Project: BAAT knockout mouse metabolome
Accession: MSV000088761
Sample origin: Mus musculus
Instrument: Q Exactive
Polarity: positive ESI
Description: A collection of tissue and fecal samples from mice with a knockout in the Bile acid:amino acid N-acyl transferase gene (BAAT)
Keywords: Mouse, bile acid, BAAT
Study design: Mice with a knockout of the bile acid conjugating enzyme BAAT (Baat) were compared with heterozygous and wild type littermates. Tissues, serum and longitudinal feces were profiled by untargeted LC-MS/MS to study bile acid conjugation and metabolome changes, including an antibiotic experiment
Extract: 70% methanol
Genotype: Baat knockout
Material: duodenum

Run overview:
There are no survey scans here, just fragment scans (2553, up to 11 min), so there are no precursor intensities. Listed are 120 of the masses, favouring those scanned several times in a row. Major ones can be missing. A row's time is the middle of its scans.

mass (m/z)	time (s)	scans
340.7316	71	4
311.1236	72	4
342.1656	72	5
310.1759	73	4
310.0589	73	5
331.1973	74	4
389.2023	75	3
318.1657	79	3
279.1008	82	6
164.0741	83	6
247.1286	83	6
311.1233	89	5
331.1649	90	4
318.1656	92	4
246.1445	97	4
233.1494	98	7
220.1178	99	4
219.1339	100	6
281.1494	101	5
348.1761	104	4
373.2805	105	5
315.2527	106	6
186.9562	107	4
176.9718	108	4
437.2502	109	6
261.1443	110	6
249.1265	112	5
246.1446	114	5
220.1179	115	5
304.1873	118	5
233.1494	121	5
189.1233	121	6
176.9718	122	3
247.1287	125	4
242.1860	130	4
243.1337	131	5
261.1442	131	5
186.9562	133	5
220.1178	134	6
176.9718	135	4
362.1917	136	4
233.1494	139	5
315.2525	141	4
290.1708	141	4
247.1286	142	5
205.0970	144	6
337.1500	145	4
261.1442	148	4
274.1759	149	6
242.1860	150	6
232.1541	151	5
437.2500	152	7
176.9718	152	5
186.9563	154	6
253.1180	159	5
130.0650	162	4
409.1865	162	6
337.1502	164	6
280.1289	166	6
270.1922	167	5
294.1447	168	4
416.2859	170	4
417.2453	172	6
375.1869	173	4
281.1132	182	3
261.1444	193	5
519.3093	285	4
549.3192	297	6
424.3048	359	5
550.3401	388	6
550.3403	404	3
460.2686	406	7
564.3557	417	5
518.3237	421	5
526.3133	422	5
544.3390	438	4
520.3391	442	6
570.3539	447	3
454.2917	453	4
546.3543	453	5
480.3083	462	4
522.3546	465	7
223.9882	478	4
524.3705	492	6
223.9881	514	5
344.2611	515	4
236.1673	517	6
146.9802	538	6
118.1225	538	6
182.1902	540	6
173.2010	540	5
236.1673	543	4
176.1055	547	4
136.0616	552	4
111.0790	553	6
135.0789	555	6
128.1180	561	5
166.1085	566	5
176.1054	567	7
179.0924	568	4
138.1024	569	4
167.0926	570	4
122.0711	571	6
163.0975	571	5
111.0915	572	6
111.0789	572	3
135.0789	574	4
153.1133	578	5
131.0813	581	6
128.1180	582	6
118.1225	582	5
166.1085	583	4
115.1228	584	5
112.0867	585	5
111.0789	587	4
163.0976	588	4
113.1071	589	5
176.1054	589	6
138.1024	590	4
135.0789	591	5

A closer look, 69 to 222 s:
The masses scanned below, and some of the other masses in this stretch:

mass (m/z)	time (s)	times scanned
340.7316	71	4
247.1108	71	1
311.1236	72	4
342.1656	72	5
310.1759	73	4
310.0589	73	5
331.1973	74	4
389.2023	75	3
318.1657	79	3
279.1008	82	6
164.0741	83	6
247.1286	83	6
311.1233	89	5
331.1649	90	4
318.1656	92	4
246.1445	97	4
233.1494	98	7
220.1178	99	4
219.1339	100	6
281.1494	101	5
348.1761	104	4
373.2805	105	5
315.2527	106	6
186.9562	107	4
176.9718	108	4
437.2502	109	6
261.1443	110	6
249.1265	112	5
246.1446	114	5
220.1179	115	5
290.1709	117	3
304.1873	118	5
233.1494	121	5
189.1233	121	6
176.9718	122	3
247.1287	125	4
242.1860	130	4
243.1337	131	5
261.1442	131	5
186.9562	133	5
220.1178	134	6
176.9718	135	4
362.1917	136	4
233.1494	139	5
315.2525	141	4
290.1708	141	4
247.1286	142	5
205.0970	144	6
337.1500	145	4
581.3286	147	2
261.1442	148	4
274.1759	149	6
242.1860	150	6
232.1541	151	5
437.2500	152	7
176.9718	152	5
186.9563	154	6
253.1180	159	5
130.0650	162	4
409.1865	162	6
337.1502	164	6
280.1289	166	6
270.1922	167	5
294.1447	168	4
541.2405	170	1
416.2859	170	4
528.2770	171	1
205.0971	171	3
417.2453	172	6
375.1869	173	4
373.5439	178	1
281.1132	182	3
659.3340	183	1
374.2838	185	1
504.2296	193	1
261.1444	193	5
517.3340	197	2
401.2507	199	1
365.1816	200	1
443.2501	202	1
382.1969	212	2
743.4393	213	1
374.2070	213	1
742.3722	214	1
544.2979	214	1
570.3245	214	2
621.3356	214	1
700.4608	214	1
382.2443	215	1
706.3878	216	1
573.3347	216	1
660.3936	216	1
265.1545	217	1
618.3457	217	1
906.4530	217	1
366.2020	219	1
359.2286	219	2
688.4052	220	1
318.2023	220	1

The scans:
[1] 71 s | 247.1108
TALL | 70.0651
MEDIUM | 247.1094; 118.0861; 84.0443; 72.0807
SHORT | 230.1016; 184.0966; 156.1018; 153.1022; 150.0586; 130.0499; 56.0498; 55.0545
Ion formula C10H19N2O3S+; adduct and structure open. (p = 1.00). Class: Carboxylic acids and derivatives.
Peak assignments: 70.0651 C4H8N+; 72.0807 C4H10N+; 84.0443 C4H6NO+; 118.0861 C5H12NO2+; 247.1094 C10H19N2O3S+ precursor

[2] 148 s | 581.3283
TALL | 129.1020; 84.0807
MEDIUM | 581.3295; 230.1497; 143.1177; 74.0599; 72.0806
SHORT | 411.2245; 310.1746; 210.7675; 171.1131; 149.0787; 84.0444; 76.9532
Likely formula C27H44N6O8 ([M+H]+, ion C27H45N6O8+). (p = 0.99). Class: Carboxylic acids and derivatives.
Peak assignments: 72.0806 C4H10N+; 74.0599 C3H8NO+; 84.0444 C4H6NO+; 84.0807 C5H10N+; 129.1020 C6H13N2O+; 143.1177 C7H15N2O+; 171.1131 C8H15N2O2+; 230.1497 C10H20N3O3+; 581.3295 C27H45N6O8+ precursor
Possible structures for C27H44N6O8 [M+H]+ (probability): CC(N)C(=O)NC(C(=O)NC(C(=O)NC(CCCCN)C(=O)NC(Cc1ccc(O)cc1)C(=O)O)C(C)O)C(C)C (in silico) (0.17); not listed (0.83)

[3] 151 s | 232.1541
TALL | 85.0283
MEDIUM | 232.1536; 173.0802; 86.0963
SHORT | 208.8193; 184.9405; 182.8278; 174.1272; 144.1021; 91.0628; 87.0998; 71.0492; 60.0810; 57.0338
CAR 4:0, C11H22NO4, [M]+ (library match). Belongs to acylcarnitine.
Peak assignments: 60.0810 C3H10N+; 71.0492 C4H7O+; 85.0283 C4H5O2+; 144.1021 C7H14NO2+ (loss of C4H8O2); 173.0802 C8H13O4+ (loss of C3H9N); 232.1536 C11H22NO4+ precursor

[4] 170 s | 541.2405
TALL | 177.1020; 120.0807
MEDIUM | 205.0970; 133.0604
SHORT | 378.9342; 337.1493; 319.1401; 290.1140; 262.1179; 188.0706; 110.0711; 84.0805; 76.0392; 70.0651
Likely formula C26H32N6O7 ([M+H]+, ion C26H33N6O7+). (p = 0.97). Class: Polypeptides.
Peak assignments: 70.0651 C4H8N+; 76.0392 C2H6NO2+; 120.0807 C8H10N+; 133.0604 C4H9N2O3+; 177.1020 C10H13N2O+; 205.0970 C11H13N2O2+; 262.1179 C13H16N3O3+; 319.1401 C15H19N4O4+; 337.1493 C15H21N4O5+
Possible structures for C26H32N6O7 [M+H]+ (probability): NCC(=O)NC(Cc1ccccc1)C(=O)NCC(=O)NC(Cc1ccccc1)C(=O)NCC(=O)NCC(=O)O (in silico) (0.16); NC(Cc1ccccc1)C(=O)NCC(=O)NCC(=O)NC(Cc1ccccc1)C(=O)NCC(=O)NCC(=O)O (in silico) (0.03); NCC(=O)NC(Cc1ccccc1)C(=O)NCC(=O)NCC(=O)NC(Cc1ccccc1)C(=O)NCC(=O)O (in silico) (0.03); not listed (0.78)

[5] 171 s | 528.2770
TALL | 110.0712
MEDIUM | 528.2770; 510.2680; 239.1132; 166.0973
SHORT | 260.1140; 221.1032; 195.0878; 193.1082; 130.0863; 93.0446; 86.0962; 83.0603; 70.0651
Likely formula C22H37N7O8 ([M+H]+, ion C22H38N7O8+). (p = 0.96).
Peak assignments: 70.0651 C4H8N+; 83.0603 C4H7N2+; 86.0962 C5H12N+; 93.0446 C5H5N2+; 110.0712 C5H8N3+; 130.0863 C6H12NO2+; 166.0973 C8H12N3O+; 193.1082 C9H13N4O+; 195.0878 C8H11N4O2+; 221.1032 C10H13N4O2+; 239.1132 C10H15N4O3+; 510.2680 C22H36N7O7+ (loss of H2O); 528.2770 C22H38N7O8+ precursor

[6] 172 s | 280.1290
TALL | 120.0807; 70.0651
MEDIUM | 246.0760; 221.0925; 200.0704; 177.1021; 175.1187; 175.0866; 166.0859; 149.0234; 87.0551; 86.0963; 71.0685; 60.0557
[M+H]+ of C13H17N3O4; probably asparaginyl-phenylalanine, NC(=O)CC(N)C(=O)NC(Cc1ccccc1)C(=O)O or a near isomer. (p = 0.83). Class: Carboxylic acids and derivatives.
Peak assignments: 70.0651 C4H8N+; 86.0963 C5H12N+; 87.0551 C3H7N2O+; 120.0807 C8H10N+; 149.0234 C8H5O3+; 166.0859 C9H12NO2+; 175.0866 C10H11N2O+; 177.1021 C10H13N2O+; 200.0704 C12H10NO2+; 221.0925 C11H13N2O3+ (loss of C2H5NO)

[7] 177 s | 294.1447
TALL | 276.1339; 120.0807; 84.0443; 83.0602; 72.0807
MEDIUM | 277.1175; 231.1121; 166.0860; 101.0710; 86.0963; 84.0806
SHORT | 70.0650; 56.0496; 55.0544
Ion formula C14H20N3O4+; adduct and structure open. (p = 1.00). Class: Carboxylic acids and derivatives.
Peak assignments: 55.0544 C4H7+; 56.0496 C3H6N+; 70.0650 C4H8N+; 72.0807 C4H10N+; 83.0602 C4H7N2+; 84.0443 C4H6NO+; 84.0806 C5H10N+; 86.0963 C5H12N+; 101.0710 C4H9N2O+; 120.0807 C8H10N+; 166.0860 C9H12NO2+; 231.1121 C13H15N2O2+ (loss of CH5NO2); 276.1339 C14H18N3O3+ (loss of H2O); 277.1175 C14H17N2O4+ (loss of NH3)

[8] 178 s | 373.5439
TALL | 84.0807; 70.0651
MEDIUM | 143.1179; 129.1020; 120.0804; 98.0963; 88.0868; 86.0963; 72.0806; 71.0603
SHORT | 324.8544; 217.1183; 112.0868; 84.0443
Fragments with one fitting formula: 143.1179 C7H15N2O+, 129.1020 C6H13N2O+, 120.0804 C8H10N+, 112.0868 C5H10N3+, 98.0963 C6H12N+, 88.0868 C3H10N3+, 86.0963 C5H12N+, 84.0807 C5H10N+, 84.0443 C4H6NO+, 72.0806 C4H10N+, 71.0603 C3H7N2+, 70.0651 C4H8N+.

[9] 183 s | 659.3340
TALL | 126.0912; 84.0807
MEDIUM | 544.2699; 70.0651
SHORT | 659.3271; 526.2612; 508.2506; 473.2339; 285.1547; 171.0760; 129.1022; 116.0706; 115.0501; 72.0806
Likely formula C27H46N8O11 ([M+H]+, ion C27H47N8O11+). (p = 0.92). Class: Polypeptides.
Peak assignments: 70.0651 C4H8N+; 84.0807 C5H10N+; 116.0706 C5H10NO2+; 126.0912 C7H12NO+; 129.1022 C6H13N2O+; 473.2339 C19H33N6O8+; 526.2612 C22H36N7O8+; 544.2699 C22H38N7O9+; 659.3271 C27H47N8O11+ precursor

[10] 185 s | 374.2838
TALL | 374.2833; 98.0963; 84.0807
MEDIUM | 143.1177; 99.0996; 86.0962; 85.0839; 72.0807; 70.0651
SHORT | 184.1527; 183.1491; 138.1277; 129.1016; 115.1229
Likely formula C18H36N4O4 ([M+H]+, ion C18H37N4O4+). The selected precursor is its M+1 isotope peak. (p = 0.88)

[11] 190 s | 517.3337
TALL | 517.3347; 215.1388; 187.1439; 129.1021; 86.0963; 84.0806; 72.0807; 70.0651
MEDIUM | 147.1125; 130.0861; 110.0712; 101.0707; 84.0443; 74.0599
Ion formula probably C23H45N6O7+. (p = 0.67).
Peak assignments: 70.0651 C4H8N+; 72.0807 C4H10N+; 74.0599 C3H8NO+; 84.0443 C4H6NO+; 84.0806 C5H10N+; 86.0963 C5H12N+; 101.0707 C4H9N2O+; 110.0712 C5H8N3+; 129.1021 C6H13N2O+; 130.0861 C6H12NO2+; 147.1125 C6H15N2O2+; 187.1439 C9H19N2O2+; 215.1388 C10H19N2O3+; 517.3347 C23H45N6O7+ precursor

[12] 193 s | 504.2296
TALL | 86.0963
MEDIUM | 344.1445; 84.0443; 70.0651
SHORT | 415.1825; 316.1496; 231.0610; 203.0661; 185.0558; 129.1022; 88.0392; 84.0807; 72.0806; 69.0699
Likely formula C20H33N5O10 ([M+H]+, ion C20H34N5O10+). (p = 0.94).
Peak assignments: 69.0699 C5H9+; 70.0651 C4H8N+; 72.0806 C4H10N+; 84.0443 C4H6NO+; 84.0807 C5H10N+; 86.0963 C5H12N+; 88.0392 C3H6NO2+; 129.1022 C6H13N2O+; 185.0558 C7H9N2O4+; 203.0661 C7H11N2O5+; 231.0610 C8H11N2O6+; 316.1496 C13H22N3O6+; 344.1445 C14H22N3O7+; 415.1825 C17H27N4O8+ (loss of C3H7NO2)

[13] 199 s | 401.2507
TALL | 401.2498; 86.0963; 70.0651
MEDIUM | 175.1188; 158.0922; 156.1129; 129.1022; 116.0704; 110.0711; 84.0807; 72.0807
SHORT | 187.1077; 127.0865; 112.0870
Ion formula probably C17H33N6O5+. (p = 0.57).
Peak assignments: 70.0651 C4H8N+; 72.0807 C4H10N+; 84.0807 C5H10N+; 86.0963 C5H12N+; 110.0711 C5H8N3+; 112.0870 C5H10N3+; 116.0704 C5H10NO2+; 127.0865 C6H11N2O+; 129.1022 C6H13N2O+; 156.1129 C7H14N3O+; 158.0922 C6H12N3O2+; 175.1188 C6H15N4O2+; 187.1077 C8H15N2O3+; 401.2498 C17H33N6O5+ precursor

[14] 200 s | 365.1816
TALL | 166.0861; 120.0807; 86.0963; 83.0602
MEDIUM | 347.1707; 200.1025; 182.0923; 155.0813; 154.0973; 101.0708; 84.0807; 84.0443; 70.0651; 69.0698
[M+H]+ of C17H24N4O5; probably Gln-Ala-Phe, CC(NC(=O)C(N)CCC(N)=O)C(=O)NC(Cc1ccccc1)C(=O)O or a near isomer. (p = 0.73). Class: Polypeptides.
Peak assignments: 69.0698 C5H9+; 70.0651 C4H8N+; 83.0602 C4H7N2+; 84.0443 C4H6NO+; 84.0807 C5H10N+; 86.0963 C5H12N+; 101.0708 C4H9N2O+; 120.0807 C8H10N+; 154.0973 C7H12N3O+; 155.0813 C7H11N2O2+; 166.0861 C9H12NO2+; 182.0923 C8H12N3O2+; 200.1025 C8H14N3O3+; 347.1707 C17H23N4O4+ (loss of H2O)

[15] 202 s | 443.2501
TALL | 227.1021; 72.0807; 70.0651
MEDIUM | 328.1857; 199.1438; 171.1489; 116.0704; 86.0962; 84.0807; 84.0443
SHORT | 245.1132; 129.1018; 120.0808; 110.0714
Likely formula C20H34N4O7 ([M+H]+, ion C20H35N4O7+). (p = 0.99). Class: Carboxylic acids and derivatives.
Peak assignments: 70.0651 C4H8N+; 72.0807 C4H10N+; 84.0443 C4H6NO+; 84.0807 C5H10N+; 86.0962 C5H12N+; 110.0714 C5H8N3+; 116.0704 C5H10NO2+; 120.0808 C8H10N+; 129.1018 C6H13N2O+; 171.1489 C9H19N2O+; 199.1438 C10H19N2O2+; 227.1021 C10H15N2O4+; 245.1132 C10H17N2O5+; 328.1857 C15H26N3O5+
Possible structures for C20H34N4O7 [M+H]+ (probability): CC(C)C(N)C(=O)NC(C(=O)NC(CCC(=O)O)C(=O)N1CCCC1C(=O)O)C(C)C (in silico) (0.18); not listed (0.82)

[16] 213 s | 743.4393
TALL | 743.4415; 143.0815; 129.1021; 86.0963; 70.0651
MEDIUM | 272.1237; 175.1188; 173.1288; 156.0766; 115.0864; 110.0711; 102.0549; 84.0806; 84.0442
Fragments with one fitting formula: 156.0766 C6H10N3O2+, 143.0815 C6H11N2O2+, 129.1021 C6H13N2O+, 115.0864 C5H11N2O+, 110.0711 C5H8N3+, 102.0549 C4H8NO2+, 86.0963 C5H12N+, 84.0806 C5H10N+, 84.0442 C4H6NO+, 70.0651 C4H8N+.

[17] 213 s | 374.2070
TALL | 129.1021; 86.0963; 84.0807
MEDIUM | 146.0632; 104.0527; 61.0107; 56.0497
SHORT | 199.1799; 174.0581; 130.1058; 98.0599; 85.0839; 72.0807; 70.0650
Fragments with one fitting formula: 129.1021 C6H13N2O+, 98.0599 C5H8NO+, 86.0963 C5H12N+, 84.0807 C5H10N+, 72.0807 C4H10N+, 70.0650 C4H8N+, 56.0497 C3H6N+. Tentative formulas, best first: C20H28N3O4+, score 0.36.

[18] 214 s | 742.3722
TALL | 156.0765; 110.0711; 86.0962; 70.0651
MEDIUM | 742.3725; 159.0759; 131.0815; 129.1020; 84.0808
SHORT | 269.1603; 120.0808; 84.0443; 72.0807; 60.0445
Ion formula C31H52N9O12+; adduct and structure open. (p = 0.97). Class: Polypeptides.
Peak assignments: 60.0445 C2H6NO+; 70.0651 C4H8N+; 72.0807 C4H10N+; 84.0443 C4H6NO+; 84.0808 C5H10N+; 86.0962 C5H12N+; 110.0711 C5H8N3+; 120.0808 C8H10N+; 129.1020 C6H13N2O+; 131.0815 C5H11N2O2+; 156.0765 C6H10N3O2+; 159.0759 C6H11N2O3+; 269.1603 C12H21N4O3+; 742.3725 C31H52N9O12+ precursor

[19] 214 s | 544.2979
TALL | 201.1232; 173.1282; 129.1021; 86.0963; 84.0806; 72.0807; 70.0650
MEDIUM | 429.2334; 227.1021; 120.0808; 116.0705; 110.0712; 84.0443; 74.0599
Likely formula C24H41N5O9 ([M+H]+, ion C24H42N5O9+). (p = 0.94).
Peak assignments: 70.0650 C4H8N+; 72.0807 C4H10N+; 74.0599 C3H8NO+; 84.0443 C4H6NO+; 84.0806 C5H10N+; 86.0963 C5H12N+; 110.0712 C5H8N3+; 116.0705 C5H10NO2+; 120.0808 C8H10N+; 129.1021 C6H13N2O+; 173.1282 C8H17N2O2+; 201.1232 C9H17N2O3+; 227.1021 C10H15N2O4+; 429.2334 C19H33N4O7+

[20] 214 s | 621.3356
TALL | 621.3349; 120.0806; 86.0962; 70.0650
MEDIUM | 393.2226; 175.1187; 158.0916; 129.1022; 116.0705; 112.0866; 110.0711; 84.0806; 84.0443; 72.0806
Fragments with one fitting formula: 158.0916 C6H12N3O2+, 129.1022 C6H13N2O+, 120.0806 C8H10N+, 116.0705 C5H10NO2+, 112.0866 C5H10N3+, 110.0711 C5H8N3+, 86.0962 C5H12N+, 84.0806 C5H10N+, 84.0443 C4H6NO+, 72.0806 C4H10N+, 70.0650 C4H8N+.

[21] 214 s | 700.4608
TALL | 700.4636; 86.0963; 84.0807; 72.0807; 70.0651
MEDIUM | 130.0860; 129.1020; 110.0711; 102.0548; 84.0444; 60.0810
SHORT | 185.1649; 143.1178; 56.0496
Fragments with one fitting formula: 143.1178 C7H15N2O+, 130.0860 C6H12NO2+, 129.1020 C6H13N2O+, 110.0711 C5H8N3+, 102.0548 C4H8NO2+, 86.0963 C5H12N+, 84.0807 C5H10N+, 84.0444 C4H6NO+, 72.0807 C4H10N+, 70.0651 C4H8N+, 60.0810 C3H10N+, 56.0496 C3H6N+.

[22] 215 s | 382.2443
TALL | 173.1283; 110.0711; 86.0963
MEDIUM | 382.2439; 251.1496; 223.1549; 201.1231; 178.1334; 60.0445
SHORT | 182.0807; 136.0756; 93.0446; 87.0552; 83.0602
Tentatively CCC(C)C(NC(=O)C(Cc1cnc[nH]1)NC(=O)C(N)CC(C)C)C(=O)O or a related isomer (C18H31N5O4, [M+H]+). (p = 0.52). Class: Polypeptides.
Peak assignments: 60.0445 C2H6NO+; 83.0602 C4H7N2+; 86.0963 C5H12N+; 87.0552 C3H7N2O+; 93.0446 C5H5N2+; 110.0711 C5H8N3+; 136.0756 C8H10NO+; 173.1283 C8H17N2O2+; 178.1334 C10H16N3+; 182.0807 C9H12NO3+; 201.1231 C9H17N2O3+; 223.1549 C11H19N4O+; 251.1496 C12H19N4O2+; 382.2439 C18H32N5O4+ precursor

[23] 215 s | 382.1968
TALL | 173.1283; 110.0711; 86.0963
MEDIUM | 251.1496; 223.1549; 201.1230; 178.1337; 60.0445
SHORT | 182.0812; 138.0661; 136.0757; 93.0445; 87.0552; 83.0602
Likely formula C18H27N3O6 ([M+H]+, ion C18H28N3O6+). (p = 1.00). Class: Polypeptides.
Peak assignments: 60.0445 C2H6NO+; 83.0602 C4H7N2+; 86.0963 C5H12N+; 87.0552 C3H7N2O+; 93.0445 C5H5N2+; 110.0711 C5H8N3+; 136.0757 C8H10NO+; 138.0661 C6H8N3O+; 173.1283 C8H17N2O2+; 178.1337 C10H16N3+; 182.0812 C9H12NO3+; 201.1230 C9H17N2O3+; 251.1496 C11H23O6+
Possible structures for C18H27N3O6 [M+H]+ (probability): Ser-Ile-Tyr, CCC(C)C(NC(=O)C(N)CO)C(=O)NC(Cc1ccc(O)cc1)C(=O)O (0.06); Ser-Leu-Tyr, CC(C)CC(NC(=O)C(N)CO)C(=O)NC(Cc1ccc(O)cc1)C(=O)O (0.06); not listed (0.88)

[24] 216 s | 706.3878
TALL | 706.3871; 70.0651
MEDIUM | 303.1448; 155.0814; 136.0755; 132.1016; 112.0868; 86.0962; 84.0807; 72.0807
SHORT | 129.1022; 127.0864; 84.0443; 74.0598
Ion formula probably C32H52N9O9+. This ion alone may not settle the call. (p = 0.62).
Peak assignments: 70.0651 C4H8N+; 72.0807 C4H10N+; 74.0598 C3H8NO+; 84.0443 C4H6NO+; 84.0807 C5H10N+; 86.0962 C5H12N+; 112.0868 C5H10N3+; 127.0864 C6H11N2O+; 129.1022 C6H13N2O+; 132.1016 C6H14NO2+; 136.0755 C8H10NO+; 155.0814 C7H11N2O2+; 303.1448 C15H19N4O3+; 706.3871 C32H52N9O9+ precursor

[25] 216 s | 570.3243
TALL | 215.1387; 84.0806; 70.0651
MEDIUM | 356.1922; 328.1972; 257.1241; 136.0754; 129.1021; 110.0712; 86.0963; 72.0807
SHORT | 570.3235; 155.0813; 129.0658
Ion formula probably C25H44N7O8+. (p = 0.66).
Peak assignments: 70.0651 C4H8N+; 72.0807 C4H10N+; 84.0806 C5H10N+; 86.0963 C5H12N+; 110.0712 C5H8N3+; 129.0658 C5H9N2O2+; 129.1021 C6H13N2O+; 136.0754 C8H10NO+; 155.0813 C7H11N2O2+; 215.1387 C10H19N2O3+; 257.1241 C10H17N4O4+; 356.1922 C15H26N5O5+; 570.3235 C25H44N7O8+ precursor

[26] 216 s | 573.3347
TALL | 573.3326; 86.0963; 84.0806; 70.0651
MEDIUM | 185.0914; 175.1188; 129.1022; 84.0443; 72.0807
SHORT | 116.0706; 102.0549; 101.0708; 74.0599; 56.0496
Ion formula probably C24H45N8O8+. (p = 0.64).
Peak assignments: 56.0496 C3H6N+; 70.0651 C4H8N+; 72.0807 C4H10N+; 74.0599 C3H8NO+; 84.0443 C4H6NO+; 84.0806 C5H10N+; 86.0963 C5H12N+; 101.0708 C4H9N2O+; 102.0549 C4H8NO2+; 116.0706 C5H10NO2+; 129.1022 C6H13N2O+; 175.1188 C6H15N4O2+; 185.0914 C8H13N2O3+; 573.3326 C24H45N8O8+ precursor

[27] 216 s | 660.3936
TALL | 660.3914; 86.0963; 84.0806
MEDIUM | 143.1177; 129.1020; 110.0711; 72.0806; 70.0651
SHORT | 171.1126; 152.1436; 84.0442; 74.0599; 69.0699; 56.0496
Ion formula probably C29H54N7O10+. The call may need more than this one scan. (p = 0.73).
Peak assignments: 56.0496 C3H6N+; 70.0651 C4H8N+; 72.0806 C4H10N+; 74.0599 C3H8NO+; 84.0442 C4H6NO+; 84.0806 C5H10N+; 86.0963 C5H12N+; 110.0711 C5H8N3+; 129.1020 C6H13N2O+; 143.1177 C7H15N2O+; 171.1126 C8H15N2O2+; 660.3914 C29H54N7O10+ precursor

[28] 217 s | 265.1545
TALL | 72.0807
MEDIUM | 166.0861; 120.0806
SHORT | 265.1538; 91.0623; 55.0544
[M+H]+ of C14H20N2O3; probably Valylphenylalanine, CC(C)C(N)C(=O)NC(Cc1ccccc1)C(=O)O or a near isomer. (p = 0.77). Class: Carboxylic acids and derivatives.
Peak assignments: 55.0544 C4H7+; 72.0807 C4H10N+; 120.0806 C8H10N+; 166.0861 C9H12NO2+ (loss of C5H9NO); 265.1538 C14H21N2O3+ precursor

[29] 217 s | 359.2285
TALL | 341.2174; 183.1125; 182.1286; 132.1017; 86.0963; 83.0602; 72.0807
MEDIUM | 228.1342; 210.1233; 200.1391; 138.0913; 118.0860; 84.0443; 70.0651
Tentatively Gln-Val-Leu, CC(C)CC(NC(=O)C(NC(=O)C(N)CCC(N)=O)C(C)C)C(=O)O or a related isomer (C16H30N4O5, [M+H]+). (p = 0.51).
Peak assignments: 70.0651 C4H8N+; 72.0807 C4H10N+; 83.0602 C4H7N2+; 84.0443 C4H6NO+; 86.0963 C5H12N+; 118.0860 C5H12NO2+; 132.1017 C6H14NO2+; 138.0913 C8H12NO+; 182.1286 C9H16N3O+; 183.1125 C9H15N2O2+; 200.1391 C9H18N3O2+; 210.1233 C10H16N3O2+; 228.1342 C10H18N3O3+; 341.2174 C16H29N4O4+ (loss of H2O)
Possible structures for C16H30N4O5 [M+H]+ (probability): Gln-Val-Leu, CC(C)CC(NC(=O)C(NC(=O)C(N)CCC(N)=O)C(C)C)C(=O)O (0.33); Gln-Val-Ile, CCC(C)C(NC(=O)C(NC(=O)C(N)CCC(N)=O)C(C)C)C(=O)O (0.12); not listed (0.55)

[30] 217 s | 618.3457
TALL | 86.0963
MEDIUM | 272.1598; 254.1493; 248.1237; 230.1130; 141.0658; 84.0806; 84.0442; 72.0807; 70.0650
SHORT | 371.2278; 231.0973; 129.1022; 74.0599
Ion formula probably C26H48N7O10+. (p = 0.75).
Peak assignments: 70.0650 C4H8N+; 72.0807 C4H10N+; 74.0599 C3H8NO+; 84.0442 C4H6NO+; 84.0806 C5H10N+; 86.0963 C5H12N+; 129.1022 C6H13N2O+; 141.0658 C6H9N2O2+; 230.1130 C9H16N3O4+; 231.0973 C9H15N2O5+; 248.1237 C9H18N3O5+; 254.1493 C12H20N3O3+; 272.1598 C12H22N3O4+
Possible structures for C26H47N7O10 [M+H]+ (probability): CC(C)CC(NC(=O)C(NC(=O)CN)C(C)O)C(=O)NC(C(=O)NC(CCC(N)=O)C(=O)NC(C(=O)O)C(C)O)C(C)C (in silico) (0.12); not listed (0.88)

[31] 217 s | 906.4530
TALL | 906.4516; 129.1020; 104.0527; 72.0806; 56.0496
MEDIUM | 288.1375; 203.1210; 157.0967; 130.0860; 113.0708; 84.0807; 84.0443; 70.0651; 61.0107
Fragments with one fitting formula: 157.0967 C7H13N2O2+, 130.0860 C6H12NO2+, 129.1020 C6H13N2O+, 113.0708 C5H9N2O+, 84.0807 C5H10N+, 84.0443 C4H6NO+, 72.0806 C4H10N+, 70.0651 C4H8N+, 56.0496 C3H6N+.

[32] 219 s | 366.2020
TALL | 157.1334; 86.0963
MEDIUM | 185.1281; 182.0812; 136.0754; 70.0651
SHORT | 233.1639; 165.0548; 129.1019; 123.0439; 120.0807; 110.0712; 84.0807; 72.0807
Likely formula C18H27N3O5 ([M+H]+, ion C18H28N3O5+). (p = 1.00). Class: Polypeptides.
Peak assignments: 70.0651 C4H8N+; 84.0807 C5H10N+; 86.0963 C5H12N+; 120.0807 C8H10N+; 136.0754 C8H10NO+; 157.1334 C8H17N2O+; 165.0548 C9H9O3+; 182.0812 C9H12NO3+; 185.1281 C9H17N2O2+
Possible structures for C18H27N3O5 [M+H]+ (probability): Ile-Ala-Tyr, CCC(C)C(N)C(=O)NC(C)C(=O)NC(Cc1ccc(O)cc1)C(=O)O (0.17); Ala-Ile-Tyr, CCC(C)C(NC(=O)C(C)N)C(=O)NC(Cc1ccc(O)cc1)C(=O)O (0.10); Leu-Ala-Tyr, CC(C)CC(N)C(=O)NC(C)C(=O)NC(Cc1ccc(O)cc1)C(=O)O (0.06); not listed (0.67)

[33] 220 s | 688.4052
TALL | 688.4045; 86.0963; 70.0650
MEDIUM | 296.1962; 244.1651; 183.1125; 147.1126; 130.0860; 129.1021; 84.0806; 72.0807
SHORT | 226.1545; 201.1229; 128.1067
Ion formula probably C31H58N7O8S+. (p = 0.71).
Peak assignments: 70.0650 C4H8N+; 72.0807 C4H10N+; 84.0806 C5H10N+; 86.0963 C5H12N+; 128.1067 C7H14NO+; 129.1021 C6H13N2O+; 130.0860 C6H12NO2+; 147.1126 C6H15N2O2+; 183.1125 C9H15N2O2+; 201.1229 C9H17N2O3+; 226.1545 C11H20N3O2+; 244.1651 C11H22N3O3+; 296.1962 C15H26N3O3+; 688.4045 C31H58N7O8S+ precursor
Possible structures for C31H57N7O8S [M+H]+ (probability): CCC(C)C(NC(=O)C(NC(=O)C(N)C(C)C)C(C)O)C(=O)NC(CCSC)C(=O)N1CCCC1C(=O)NC(CCCCN)C(=O)O (0.21); not listed (0.79)

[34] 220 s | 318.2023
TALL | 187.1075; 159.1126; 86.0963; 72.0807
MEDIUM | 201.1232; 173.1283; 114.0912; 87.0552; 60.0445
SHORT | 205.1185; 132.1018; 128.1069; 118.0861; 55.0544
Likely formula C14H27N3O5 ([M+H]+, ion C14H28N3O5+). (p = 1.00). Class: Carboxylic acids and derivatives.
Peak assignments: 55.0544 C4H7+; 60.0445 C2H6NO+; 72.0807 C4H10N+; 86.0963 C5H12N+; 87.0552 C3H7N2O+; 114.0912 C6H12NO+; 132.1018 C6H14NO2+; 159.1126 C7H15N2O2+; 173.1283 C8H17N2O2+; 187.1075 C8H15N2O3+; 201.1232 C9H17N2O3+
Possible structures for C14H27N3O5 [M+H]+ (probability): Ser-Val-Ile, CCC(C)C(NC(=O)C(NC(=O)C(N)CO)C(C)C)C(=O)O (0.20); Ser-Val-Leu, CC(C)CC(NC(=O)C(NC(=O)C(N)CO)C(C)C)C(=O)O (0.15); Ser-Leu-Val, CC(C)CC(NC(=O)C(N)CO)C(=O)NC(C(=O)O)C(C)C (0.07); not listed (0.58)

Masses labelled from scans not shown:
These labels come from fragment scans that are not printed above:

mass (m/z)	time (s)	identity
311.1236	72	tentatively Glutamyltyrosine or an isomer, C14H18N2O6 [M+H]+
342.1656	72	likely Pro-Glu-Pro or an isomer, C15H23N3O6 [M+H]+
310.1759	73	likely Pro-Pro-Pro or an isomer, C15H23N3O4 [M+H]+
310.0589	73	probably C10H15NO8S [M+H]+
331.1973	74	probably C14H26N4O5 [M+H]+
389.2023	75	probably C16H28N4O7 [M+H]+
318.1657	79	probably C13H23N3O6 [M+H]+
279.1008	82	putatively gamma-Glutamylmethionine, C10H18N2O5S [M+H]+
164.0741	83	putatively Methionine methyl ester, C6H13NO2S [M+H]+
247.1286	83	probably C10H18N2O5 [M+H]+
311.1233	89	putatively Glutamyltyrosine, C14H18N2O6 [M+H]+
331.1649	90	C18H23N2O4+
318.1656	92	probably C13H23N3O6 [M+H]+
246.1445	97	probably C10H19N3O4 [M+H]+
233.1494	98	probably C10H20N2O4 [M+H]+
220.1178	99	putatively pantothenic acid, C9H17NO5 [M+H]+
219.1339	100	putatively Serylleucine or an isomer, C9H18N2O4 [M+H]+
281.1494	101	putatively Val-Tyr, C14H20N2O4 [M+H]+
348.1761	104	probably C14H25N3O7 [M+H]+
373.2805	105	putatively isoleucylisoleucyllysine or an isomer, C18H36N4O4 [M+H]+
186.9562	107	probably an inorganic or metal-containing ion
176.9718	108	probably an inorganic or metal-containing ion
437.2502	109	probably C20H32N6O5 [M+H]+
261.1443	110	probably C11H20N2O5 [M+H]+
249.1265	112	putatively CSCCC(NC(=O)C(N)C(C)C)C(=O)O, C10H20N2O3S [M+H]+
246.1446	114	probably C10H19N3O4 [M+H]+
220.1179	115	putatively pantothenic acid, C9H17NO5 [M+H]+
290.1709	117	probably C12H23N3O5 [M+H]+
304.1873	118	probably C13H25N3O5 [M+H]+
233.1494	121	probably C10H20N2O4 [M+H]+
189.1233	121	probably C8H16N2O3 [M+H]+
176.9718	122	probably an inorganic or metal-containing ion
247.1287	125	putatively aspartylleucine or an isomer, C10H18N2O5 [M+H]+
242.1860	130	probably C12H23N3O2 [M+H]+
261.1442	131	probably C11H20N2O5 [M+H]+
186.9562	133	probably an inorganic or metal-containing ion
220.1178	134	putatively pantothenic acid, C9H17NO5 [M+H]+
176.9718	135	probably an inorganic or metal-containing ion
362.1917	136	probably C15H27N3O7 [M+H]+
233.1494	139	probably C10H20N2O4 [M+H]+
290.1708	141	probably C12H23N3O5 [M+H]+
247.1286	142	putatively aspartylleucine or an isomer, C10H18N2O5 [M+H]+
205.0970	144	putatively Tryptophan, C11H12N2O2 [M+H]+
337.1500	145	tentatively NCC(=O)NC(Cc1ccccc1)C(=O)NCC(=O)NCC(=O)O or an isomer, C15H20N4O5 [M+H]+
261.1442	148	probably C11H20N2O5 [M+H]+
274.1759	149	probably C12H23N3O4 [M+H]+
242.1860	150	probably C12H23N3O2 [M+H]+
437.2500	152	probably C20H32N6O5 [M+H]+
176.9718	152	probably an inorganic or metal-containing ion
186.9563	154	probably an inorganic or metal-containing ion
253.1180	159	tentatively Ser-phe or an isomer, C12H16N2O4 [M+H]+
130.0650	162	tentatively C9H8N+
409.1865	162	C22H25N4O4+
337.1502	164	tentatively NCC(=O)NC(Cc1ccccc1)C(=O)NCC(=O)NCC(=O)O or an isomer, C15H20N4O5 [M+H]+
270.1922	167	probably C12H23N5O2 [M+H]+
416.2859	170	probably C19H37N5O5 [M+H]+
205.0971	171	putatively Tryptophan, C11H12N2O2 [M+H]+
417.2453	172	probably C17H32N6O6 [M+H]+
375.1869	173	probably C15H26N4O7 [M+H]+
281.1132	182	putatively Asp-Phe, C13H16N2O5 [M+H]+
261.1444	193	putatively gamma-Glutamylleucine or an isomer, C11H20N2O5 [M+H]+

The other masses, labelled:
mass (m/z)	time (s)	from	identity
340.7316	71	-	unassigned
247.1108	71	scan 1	C10H19N2O3S+
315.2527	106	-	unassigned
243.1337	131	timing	probably [M+H-H2O]+ of the molecule that gives 261.1442 (C11H20N2O5)
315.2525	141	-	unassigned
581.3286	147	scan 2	probably C27H44N6O8 [M+H]+
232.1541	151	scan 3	putatively CAR 4:0, C11H22NO4 [M]+
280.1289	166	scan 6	likely asparaginyl-phenylalanine or an isomer, C13H17N3O4 [M+H]+
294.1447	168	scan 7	C14H20N3O4+
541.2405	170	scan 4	probably C26H32N6O7 [M+H]+
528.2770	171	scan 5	probably C22H37N7O8 [M+H]+
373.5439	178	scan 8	unassigned
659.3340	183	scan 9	probably C27H46N8O11 [M+H]+
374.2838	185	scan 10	perhaps an isotope peak of C18H37N4O4+
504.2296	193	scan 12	probably C20H33N5O10 [M+H]+
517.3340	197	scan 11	tentatively C23H45N6O7+
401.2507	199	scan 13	tentatively C17H33N6O5+
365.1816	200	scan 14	likely Gln-Ala-Phe or an isomer, C17H24N4O5 [M+H]+
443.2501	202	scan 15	probably C20H34N4O7 [M+H]+
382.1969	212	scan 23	probably C18H27N3O6 [M+H]+
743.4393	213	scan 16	unassigned
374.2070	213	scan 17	unassigned
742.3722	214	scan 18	C31H52N9O12+
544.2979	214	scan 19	probably C24H41N5O9 [M+H]+
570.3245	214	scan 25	tentatively C25H44N7O8+
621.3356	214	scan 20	unassigned
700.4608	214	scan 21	unassigned
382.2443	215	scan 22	tentatively CCC(C)C(NC(=O)C(Cc1cnc[nH]1)NC(=O)C(N)CC(C)C)C(=O)O or an isomer, C18H31N5O4 [M+H]+
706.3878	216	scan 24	tentatively C32H52N9O9+
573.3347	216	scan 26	tentatively C24H45N8O8+
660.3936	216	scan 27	tentatively C29H54N7O10+
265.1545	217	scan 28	likely Valylphenylalanine or an isomer, C14H20N2O3 [M+H]+
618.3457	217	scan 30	tentatively C26H48N7O10+
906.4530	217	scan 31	unassigned
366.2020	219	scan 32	probably C18H27N3O5 [M+H]+
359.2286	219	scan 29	tentatively Gln-Val-Leu or an isomer, C16H30N4O5 [M+H]+
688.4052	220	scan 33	tentatively C31H58N7O8S+
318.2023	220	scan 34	probably C14H27N3O5 [M+H]+

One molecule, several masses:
- At 131 s, 2 masses probably come from one molecule, C11H20N2O5: 261.1442 [M+H]+ and 243.1337 [M+H-H2O]+.